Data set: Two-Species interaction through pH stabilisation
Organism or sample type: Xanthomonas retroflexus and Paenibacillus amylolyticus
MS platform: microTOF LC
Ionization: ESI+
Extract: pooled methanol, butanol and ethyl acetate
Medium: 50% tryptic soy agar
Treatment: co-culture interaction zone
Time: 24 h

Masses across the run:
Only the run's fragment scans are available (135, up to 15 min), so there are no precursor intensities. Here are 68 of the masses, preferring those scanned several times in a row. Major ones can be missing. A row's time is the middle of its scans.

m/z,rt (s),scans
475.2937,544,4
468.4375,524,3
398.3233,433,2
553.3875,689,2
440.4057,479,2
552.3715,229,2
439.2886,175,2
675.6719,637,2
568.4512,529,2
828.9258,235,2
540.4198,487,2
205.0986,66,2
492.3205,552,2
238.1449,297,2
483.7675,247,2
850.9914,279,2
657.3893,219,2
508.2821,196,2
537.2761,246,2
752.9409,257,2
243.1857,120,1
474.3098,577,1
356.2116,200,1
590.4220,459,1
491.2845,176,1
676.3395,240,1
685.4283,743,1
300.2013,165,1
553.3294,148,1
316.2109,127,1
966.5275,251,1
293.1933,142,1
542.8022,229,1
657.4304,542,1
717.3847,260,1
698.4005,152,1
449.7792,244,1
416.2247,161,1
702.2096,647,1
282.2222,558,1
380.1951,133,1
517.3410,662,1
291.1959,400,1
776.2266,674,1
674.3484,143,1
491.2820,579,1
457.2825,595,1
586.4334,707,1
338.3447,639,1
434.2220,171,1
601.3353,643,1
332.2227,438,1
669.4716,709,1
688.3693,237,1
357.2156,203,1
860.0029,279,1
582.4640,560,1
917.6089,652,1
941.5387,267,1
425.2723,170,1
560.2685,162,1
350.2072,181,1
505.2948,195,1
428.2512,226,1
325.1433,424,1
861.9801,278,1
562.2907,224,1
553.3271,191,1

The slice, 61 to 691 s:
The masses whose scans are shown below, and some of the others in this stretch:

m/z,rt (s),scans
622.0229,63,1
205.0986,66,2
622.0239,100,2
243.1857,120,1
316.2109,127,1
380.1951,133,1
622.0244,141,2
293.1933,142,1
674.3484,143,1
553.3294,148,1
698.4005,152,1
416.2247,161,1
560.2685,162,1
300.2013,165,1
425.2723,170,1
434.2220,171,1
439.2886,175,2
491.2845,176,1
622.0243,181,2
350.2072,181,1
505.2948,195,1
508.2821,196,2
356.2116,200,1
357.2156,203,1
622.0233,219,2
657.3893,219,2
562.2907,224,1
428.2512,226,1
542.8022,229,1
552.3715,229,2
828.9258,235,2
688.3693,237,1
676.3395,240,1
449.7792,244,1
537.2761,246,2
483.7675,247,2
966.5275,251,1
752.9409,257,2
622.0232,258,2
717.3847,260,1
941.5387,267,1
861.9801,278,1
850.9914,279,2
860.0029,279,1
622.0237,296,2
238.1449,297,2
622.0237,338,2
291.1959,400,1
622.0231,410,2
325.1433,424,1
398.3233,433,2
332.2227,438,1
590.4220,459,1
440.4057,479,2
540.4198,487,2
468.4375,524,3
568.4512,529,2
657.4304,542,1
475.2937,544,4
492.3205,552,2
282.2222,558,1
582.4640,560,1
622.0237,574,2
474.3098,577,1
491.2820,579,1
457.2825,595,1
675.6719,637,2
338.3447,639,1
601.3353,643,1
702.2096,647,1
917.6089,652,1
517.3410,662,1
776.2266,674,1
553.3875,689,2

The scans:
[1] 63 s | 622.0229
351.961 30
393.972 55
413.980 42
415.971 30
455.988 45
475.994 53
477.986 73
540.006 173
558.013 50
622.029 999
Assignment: Likely inorganic or metal-containing ion. This scan alone may not settle the call.

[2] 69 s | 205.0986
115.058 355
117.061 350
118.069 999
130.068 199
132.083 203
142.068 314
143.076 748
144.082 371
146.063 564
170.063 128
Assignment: Tentative composition C11H13N2O2+. This scan alone may not settle the call. Some main peaks are unassigned, so the spectrum may be mixed.

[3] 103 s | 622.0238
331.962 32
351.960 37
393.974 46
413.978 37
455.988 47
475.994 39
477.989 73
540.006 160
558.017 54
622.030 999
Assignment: Likely inorganic or metal-containing ion. This scan alone may not settle the call.

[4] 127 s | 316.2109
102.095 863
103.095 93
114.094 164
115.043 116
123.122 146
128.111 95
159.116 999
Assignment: Tentative composition C16H30NO5+. The call may need more than this one scan.

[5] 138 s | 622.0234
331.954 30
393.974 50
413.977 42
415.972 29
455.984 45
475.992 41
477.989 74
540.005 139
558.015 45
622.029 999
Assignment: Likely inorganic or metal-containing ion. This scan alone may not settle the call.

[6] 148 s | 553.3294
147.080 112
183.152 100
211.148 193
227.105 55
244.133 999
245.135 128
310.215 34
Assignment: C26H45N6O7+; most likely C26H44N6O7 as [M+H]+. No structure assigned. This scan alone may not settle the call.
Peaks: 183.152: C10H19N2O+
Structure candidates for C26H44N6O7 [M+H]+, most likely first: CC(C)CC(N)C(=O)N1CCCC1C(=O)NC(C(=O)N1CCCC1C(=O)NC(CCC(N)=O)C(=O)O)C(C)C, p=0.38; CCC(C)C(N)C(=O)N1CCCC1C(=O)NC(C(=O)N1CCCC1C(=O)NC(CCC(N)=O)C(=O)O)C(C)C (in silico), p=0.05; not listed, p=0.57

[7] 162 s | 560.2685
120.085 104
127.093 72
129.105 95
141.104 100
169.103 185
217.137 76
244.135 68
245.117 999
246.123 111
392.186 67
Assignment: [M+H]+ of C27H37N5O8; a weak lead is CC(N)C(=O)N1CCCC1C(=O)NC(Cc1ccccc1)C(=O)N1CCCC1C(=O)NC(CCC(=O)O)C(=O)O or something close to it. This scan alone may not settle the call.
Peaks: 244.135: C15H18NO2+; 217.137: C13H17N2O+; 169.103: C13H13+; 141.104: C7H13N2O+; 129.105: C6H13N2O+

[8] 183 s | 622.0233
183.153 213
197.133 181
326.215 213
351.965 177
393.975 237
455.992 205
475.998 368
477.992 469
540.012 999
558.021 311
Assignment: Likely inorganic or metal-containing ion. This scan alone may not settle the call.

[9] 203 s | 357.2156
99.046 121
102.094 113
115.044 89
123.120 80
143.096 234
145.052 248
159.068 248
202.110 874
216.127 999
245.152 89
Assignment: Probably not a sample metabolite as such: magnesium adduct ion, MgC17H34N2O2Cl+.

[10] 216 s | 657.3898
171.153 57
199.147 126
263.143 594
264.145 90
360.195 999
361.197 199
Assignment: Likely CC(C)C(N)C(=O)NC(C(=O)NC(C(=O)N1CCCC1C(=O)N1CCCC1C(=O)NC(Cc1ccccc1)C(=O)O)C(C)C)C(C)C or a close isomer (C34H52N6O7, [M+H]+). Class: Polypeptides.
Peaks: 199.147: C10H19N2O2+

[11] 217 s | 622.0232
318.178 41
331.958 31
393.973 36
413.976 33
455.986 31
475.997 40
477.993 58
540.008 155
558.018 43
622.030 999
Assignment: Likely inorganic or metal-containing ion. This scan alone may not settle the call.

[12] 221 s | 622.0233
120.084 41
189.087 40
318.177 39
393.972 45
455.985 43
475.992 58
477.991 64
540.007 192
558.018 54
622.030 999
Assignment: Likely inorganic or metal-containing ion. This scan alone may not settle the call.

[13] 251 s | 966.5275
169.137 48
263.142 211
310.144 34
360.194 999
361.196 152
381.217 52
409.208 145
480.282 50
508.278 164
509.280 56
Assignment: Tentative composition C48H72N9O12+. This scan alone may not settle the call.

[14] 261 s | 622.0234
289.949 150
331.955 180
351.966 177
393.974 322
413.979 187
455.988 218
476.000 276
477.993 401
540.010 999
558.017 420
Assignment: Likely inorganic or metal-containing ion. This scan alone may not settle the call.

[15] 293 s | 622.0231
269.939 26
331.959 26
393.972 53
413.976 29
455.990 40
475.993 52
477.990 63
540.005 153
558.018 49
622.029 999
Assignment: Likely inorganic or metal-containing ion. This scan alone may not settle the call.

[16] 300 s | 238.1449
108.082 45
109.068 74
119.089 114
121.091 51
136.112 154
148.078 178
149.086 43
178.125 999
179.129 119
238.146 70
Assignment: C13H20NO3+; most likely C13H19NO3 as [M+H]+. No structure assigned.
Peaks: 238.146: C13H20NO3+ precursor; 178.125: C11H16NO+ loss of C2H4O2; 148.078: C9H10NO+ loss of C4H10O2; 136.112: C9H14N+ loss of C4H6O3; 108.082: C7H10N+ loss of C6H10O3

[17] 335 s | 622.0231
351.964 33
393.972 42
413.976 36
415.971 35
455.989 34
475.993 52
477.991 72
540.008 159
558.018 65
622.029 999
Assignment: Likely inorganic or metal-containing ion. This scan alone may not settle the call.

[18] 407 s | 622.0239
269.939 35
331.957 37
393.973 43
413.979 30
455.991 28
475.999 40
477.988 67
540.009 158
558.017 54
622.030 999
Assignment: Likely inorganic or metal-containing ion. This scan alone may not settle the call.

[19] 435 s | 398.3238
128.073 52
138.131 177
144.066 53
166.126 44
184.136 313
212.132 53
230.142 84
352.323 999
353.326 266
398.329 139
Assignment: Tentative composition C23H44NO4+.
Peaks: 398.329: C23H44NO4+ precursor; 352.323: C22H42NO2+ loss of CH2O2; 230.142: C11H20NO4+ loss of C12H24; 184.136: C10H18NO2+; 144.066: C6H10NO3+; 128.073: C6H10NO2+

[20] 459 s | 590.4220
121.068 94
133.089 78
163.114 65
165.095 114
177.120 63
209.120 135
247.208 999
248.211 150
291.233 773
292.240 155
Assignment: [M+NH4]+ of C31H56O9; best candidate, uncertain: CCCCCCCCCc1ccc(OCCOCCOCCOCCOCCOCCOCCOCCO)cc1.
Peaks: 291.233: C19H31O2+; 247.208: C17H27O+; 209.120: C12H17O3+; 163.114: C11H15O+
Structure candidates for C31H56O9 [M+NH4]+, most likely first: CCCCCCCCCc1ccc(OCCOCCOCCOCCOCCOCCOCCOCCO)cc1, p=0.64; CCCCC(CCCC)c1ccc(OCCOCCOCCOCCOCCOCCOCCOCCO)cc1, p=0.03; not listed, p=0.33

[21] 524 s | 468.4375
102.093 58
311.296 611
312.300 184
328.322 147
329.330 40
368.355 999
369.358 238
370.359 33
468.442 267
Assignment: Likely CCCCCCCCCCCCCCCCCC(=O)OCCN1C(C)(C)CC(O)CC1(C)C or a close isomer (C29H57NO3, [M+H]+). Class: Fatty Acyls.
Peaks: 468.442: C29H58NO3+ precursor; 368.355: C23H46NO2+ loss of C6H12O; 328.322: C20H42NO2+ loss of C9H16O; 311.296: C20H39O2+ loss of C9H19NO; 102.093: C5H12NO+

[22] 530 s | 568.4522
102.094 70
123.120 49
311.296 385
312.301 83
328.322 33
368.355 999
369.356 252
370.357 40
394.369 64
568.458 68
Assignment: C33H62NO6+; most likely C33H61NO6 as [M+H]+. No structure assigned.
Peaks: 568.458: C33H62NO6+ precursor; 394.369: C25H48NO2+ loss of C8H14O4; 368.355: C23H46NO2+; 311.296: C20H39O2+; 102.094: C5H12NO+
Structure candidates for C33H61NO6 [M+H]+, most likely first: CCCCCCCCCCCCCCCCCC(=O)OCCN1C(C)(C)CC(OC(=O)CCC(=O)O)CC1(C)C (in silico), p=0.21; not listed, p=0.79

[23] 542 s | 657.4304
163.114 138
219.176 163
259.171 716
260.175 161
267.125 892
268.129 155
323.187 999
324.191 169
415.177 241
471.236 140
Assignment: Likely CC(C)(C)c1cc(CCC(=O)OCC(CO)(CO)COC(=O)CCc2cc(C(C)(C)C)c(O)c(C(C)(C)C)c2)cc(C(C)(C)C)c1O (C39H60O8, [M+H]+).
Peaks: 471.236: C27H35O7+ loss of C12H26O; 415.177: C23H27O7+; 323.187: C18H27O5+; 267.125: C14H19O5+; 259.171: C17H23O2+; 219.176: C15H23O+; 163.114: C11H15O+
Structure candidates for C39H60O8 [M+H]+, most likely first: CC(C)(C)c1cc(CCC(=O)OCC(CO)(CO)COC(=O)CCc2cc(C(C)(C)C)c(O)c(C(C)(C)C)c2)cc(C(C)(C)C)c1O, p=0.74; not listed, p=0.26

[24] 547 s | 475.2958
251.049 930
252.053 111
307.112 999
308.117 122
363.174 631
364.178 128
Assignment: [M+H]+ of C28H43O4P; best candidate, uncertain: bis(2,4-ditert-butylphenyl) hydrogen phosphate, CC(C)(C)c1ccc(OP(=O)(O)Oc2ccc(C(C)(C)C)cc2C(C)(C)C)c(C(C)(C)C)c1. Class: Organic phosphoric acids and derivatives.
Peaks: 363.174: C20H28O4P+ loss of C8H16; 307.112: C16H20O4P+ loss of C12H24
Structure candidates for C28H43O4P [M+H]+, most likely first: bis(2,4-ditert-butylphenyl) hydrogen phosphate, CC(C)(C)c1ccc(OP(=O)(O)Oc2ccc(C(C)(C)C)cc2C(C)(C)C)c(C(C)(C)C)c1, p=0.57; not listed, p=0.43

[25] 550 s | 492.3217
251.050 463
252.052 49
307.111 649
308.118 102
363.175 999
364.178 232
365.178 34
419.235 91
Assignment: [M+NH4]+ of C28H43O4P; best candidate, uncertain: bis(2,4-ditert-butylphenyl) hydrogen phosphate, CC(C)(C)c1ccc(OP(=O)(O)Oc2ccc(C(C)(C)C)cc2C(C)(C)C)c(C(C)(C)C)c1. Class: Organic phosphoric acids and derivatives.
Peaks: 419.235: C24H36O4P+ loss of C4H11N; 363.175: C20H28O4P+ loss of C8H19N; 307.111: C16H20O4P+ loss of C12H27N
Structure candidates for C28H43O4P [M+NH4]+, most likely first: bis(2,4-ditert-butylphenyl) hydrogen phosphate, CC(C)(C)c1ccc(OP(=O)(O)Oc2ccc(C(C)(C)C)cc2C(C)(C)C)c(C(C)(C)C)c1, p=0.63; bis(2,6-ditert-butylphenyl) hydrogen phosphate, CC(C)(C)c1cccc(C(C)(C)C)c1OP(=O)(O)Oc1c(C(C)(C)C)cccc1C(C)(C)C, p=0.04; bis(3,5-ditert-butylphenyl) hydrogen phosphate, CC(C)(C)c1cc(OP(=O)(O)Oc2cc(C(C)(C)C)cc(C(C)(C)C)c2)cc(C(C)(C)C)c1, p=0.03; not listed, p=0.30

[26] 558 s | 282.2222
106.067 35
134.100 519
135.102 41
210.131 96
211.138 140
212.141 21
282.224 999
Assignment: Composition C20H28N+; not identified further.

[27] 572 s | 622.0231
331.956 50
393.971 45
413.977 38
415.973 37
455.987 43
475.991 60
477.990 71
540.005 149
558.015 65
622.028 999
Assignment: Likely inorganic or metal-containing ion. This scan alone may not settle the call.

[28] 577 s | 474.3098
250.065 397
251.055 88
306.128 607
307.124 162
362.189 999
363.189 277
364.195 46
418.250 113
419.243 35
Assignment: Tentative composition C28H45NO3P+. This scan alone may not settle the call.
Peaks: 418.250: C24H37NO3P+ loss of C4H8; 362.189: C20H29NO3P+ loss of C8H16; 306.128: C16H21NO3P+ loss of C12H24
Structure candidates for C28H44NO3P [M+H]+, most likely first: CC(C)(C)c1ccc(OP(N)(=O)Oc2ccc(C(C)(C)C)cc2C(C)(C)C)c(C(C)(C)C)c1 (in silico), p=0.10; not listed, p=0.90

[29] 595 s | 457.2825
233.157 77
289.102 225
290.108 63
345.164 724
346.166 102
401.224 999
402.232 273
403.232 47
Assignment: Tentative composition C28H42O3P+.
Peaks: 401.224: C24H34O3P+ loss of C4H8; 345.164: C20H26O3P+ loss of C8H16; 289.102: C16H18O3P+ loss of C12H24
Structure candidates for C28H41O3P [M+H]+, most likely first: CC(C)(C)c1cc(C(C)(C)C)c2op(O)oc3c(C(C)(C)C)cc(C(C)(C)C)cc3c2c1, p=0.27; not listed, p=0.73

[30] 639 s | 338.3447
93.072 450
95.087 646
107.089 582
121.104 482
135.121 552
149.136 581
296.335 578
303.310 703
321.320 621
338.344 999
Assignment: Tentative composition C22H44NO+. Some main peaks are unassigned, so the spectrum may be mixed.

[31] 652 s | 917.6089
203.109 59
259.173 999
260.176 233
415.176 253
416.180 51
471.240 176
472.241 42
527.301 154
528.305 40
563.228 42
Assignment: Likely CC(C)(C)c1cc(CCC(=O)OCC(CO)(COC(=O)CCc2cc(C(C)(C)C)c(O)c(C(C)(C)C)c2)COC(=O)CCc2cc(C(C)(C)C)c(O)c(C(C)(C)C)c2)cc(C(C)(C)C)c1O (C56H84O10, [M+H]+).
Peaks: 563.228: C32H35O9+; 527.301: C31H43O7+; 259.173: C17H23O2+; 203.109: C13H15O2+
Structure candidates for C56H84O10 [M+H]+, most likely first: CC(C)(C)c1cc(CCC(=O)OCC(CO)(COC(=O)CCc2cc(C(C)(C)C)c(O)c(C(C)(C)C)c2)COC(=O)CCc2cc(C(C)(C)C)c(O)c(C(C)(C)C)c2)cc(C(C)(C)C)c1O, p=0.72; not listed, p=0.28

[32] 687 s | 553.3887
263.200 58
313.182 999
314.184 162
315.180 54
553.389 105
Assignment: C30H58NaO5S+; most likely C30H58O5S as [M+Na]+. No structure assigned.
Structure candidates for C30H58O5S [M+Na]+, most likely first: Didodecyl 3,3'-sulphinylbispropionate, CCCCCCCCCCCCOC(=O)CC[S+]([O-])CCC(=O)OCCCCCCCCCCCC, p=0.37; not listed, p=0.63

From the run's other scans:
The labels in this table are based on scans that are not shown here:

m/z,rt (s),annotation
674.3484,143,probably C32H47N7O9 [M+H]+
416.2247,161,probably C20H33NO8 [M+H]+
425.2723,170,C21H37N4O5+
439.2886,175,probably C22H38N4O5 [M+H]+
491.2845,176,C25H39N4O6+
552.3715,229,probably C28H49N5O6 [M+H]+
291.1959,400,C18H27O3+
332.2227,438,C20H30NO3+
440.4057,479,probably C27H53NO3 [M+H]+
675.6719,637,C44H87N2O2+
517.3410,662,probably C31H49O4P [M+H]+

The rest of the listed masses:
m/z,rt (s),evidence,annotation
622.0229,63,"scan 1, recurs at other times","probably an inorganic or metal-containing ion (perhaps background, or a peak's tail)"
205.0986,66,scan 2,tentatively C11H13N2O2+ (the spectrum may be mixed)
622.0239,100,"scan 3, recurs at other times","probably an inorganic or metal-containing ion (perhaps background, or a peak's tail)"
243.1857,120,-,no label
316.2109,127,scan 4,tentatively C16H30NO5+
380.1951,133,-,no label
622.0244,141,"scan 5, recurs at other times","probably an inorganic or metal-containing ion (perhaps background, or a peak's tail)"
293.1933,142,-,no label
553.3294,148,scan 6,probably C26H44N6O7 [M+H]+
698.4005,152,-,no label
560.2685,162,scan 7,"tentatively CC(N)C(=O)N1CCCC1C(=O)NC(Cc1ccccc1)C(=O)N1CCCC1C(=O)NC(CCC(=O)O)C(=O)O or an isomer, C27H37N5O8 [M+H]+"
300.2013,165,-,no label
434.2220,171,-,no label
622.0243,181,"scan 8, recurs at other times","probably an inorganic or metal-containing ion (perhaps background, or a peak's tail)"
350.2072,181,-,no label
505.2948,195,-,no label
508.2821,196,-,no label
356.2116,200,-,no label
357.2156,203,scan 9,probably a magnesium adduct ion
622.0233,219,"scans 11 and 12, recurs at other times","probably an inorganic or metal-containing ion (perhaps background, or a peak's tail)"
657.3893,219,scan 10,"likely CC(C)C(N)C(=O)NC(C(=O)NC(C(=O)N1CCCC1C(=O)N1CCCC1C(=O)NC(Cc1ccccc1)C(=O)O)C(C)C)C(C)C or an isomer, C34H52N6O7 [M+H]+"
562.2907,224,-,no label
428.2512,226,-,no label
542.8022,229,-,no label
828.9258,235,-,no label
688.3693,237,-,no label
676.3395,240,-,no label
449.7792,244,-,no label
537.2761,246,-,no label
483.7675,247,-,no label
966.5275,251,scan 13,tentatively C48H72N9O12+
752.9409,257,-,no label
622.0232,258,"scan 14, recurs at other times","probably an inorganic or metal-containing ion (perhaps background, or a peak's tail)"
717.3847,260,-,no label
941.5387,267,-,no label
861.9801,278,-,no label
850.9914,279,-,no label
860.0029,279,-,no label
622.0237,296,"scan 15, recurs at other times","probably an inorganic or metal-containing ion (perhaps background, or a peak's tail)"
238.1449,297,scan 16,probably C13H19NO3 [M+H]+
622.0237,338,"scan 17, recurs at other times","probably an inorganic or metal-containing ion (perhaps background, or a peak's tail)"
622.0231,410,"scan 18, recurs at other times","probably an inorganic or metal-containing ion (perhaps background, or a peak's tail)"
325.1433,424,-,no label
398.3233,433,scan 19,tentatively C23H44NO4+
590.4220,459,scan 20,"tentatively CCCCCCCCCc1ccc(OCCOCCOCCOCCOCCOCCOCCOCCO)cc1, C31H56O9 [M+NH4]+, usually a lab contaminant"
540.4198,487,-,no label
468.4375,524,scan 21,"likely CCCCCCCCCCCCCCCCCC(=O)OCCN1C(C)(C)CC(O)CC1(C)C or an isomer, C29H57NO3 [M+H]+, usually a lab contaminant"
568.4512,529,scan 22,probably C33H61NO6 [M+H]+
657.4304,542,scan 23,"likely CC(C)(C)c1cc(CCC(=O)OCC(CO)(CO)COC(=O)CCc2cc(C(C)(C)C)c(O)c(C(C)(C)C)c2)cc(C(C)(C)C)c1O, C39H60O8 [M+H]+, usually a lab contaminant"
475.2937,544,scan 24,"tentatively bis(2,4-ditert-butylphenyl) hydrogen phosphate, C28H43O4P [M+H]+, usually a lab contaminant"
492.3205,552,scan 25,"tentatively bis(2,4-ditert-butylphenyl) hydrogen phosphate, C28H43O4P [M+NH4]+, usually a lab contaminant"
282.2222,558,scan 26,probably C20H28N+
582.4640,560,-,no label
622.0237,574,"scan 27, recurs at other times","probably an inorganic or metal-containing ion (perhaps background, or a peak's tail)"
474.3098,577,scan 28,tentatively C28H45NO3P+
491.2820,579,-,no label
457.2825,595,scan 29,tentatively C28H42O3P+
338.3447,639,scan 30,tentatively C22H44NO+ (the spectrum may be mixed)
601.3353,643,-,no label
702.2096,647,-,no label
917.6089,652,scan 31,"likely CC(C)(C)c1cc(CCC(=O)OCC(CO)(COC(=O)CCc2cc(C(C)(C)C)c(O)c(C(C)(C)C)c2)COC(=O)CCc2cc(C(C)(C)C)c(O)c(C(C)(C)C)c2)cc(C(C)(C)C)c1O, C56H84O10 [M+H]+, usually a lab contaminant"
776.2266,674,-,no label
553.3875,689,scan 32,probably C30H58O5S [M+Na]+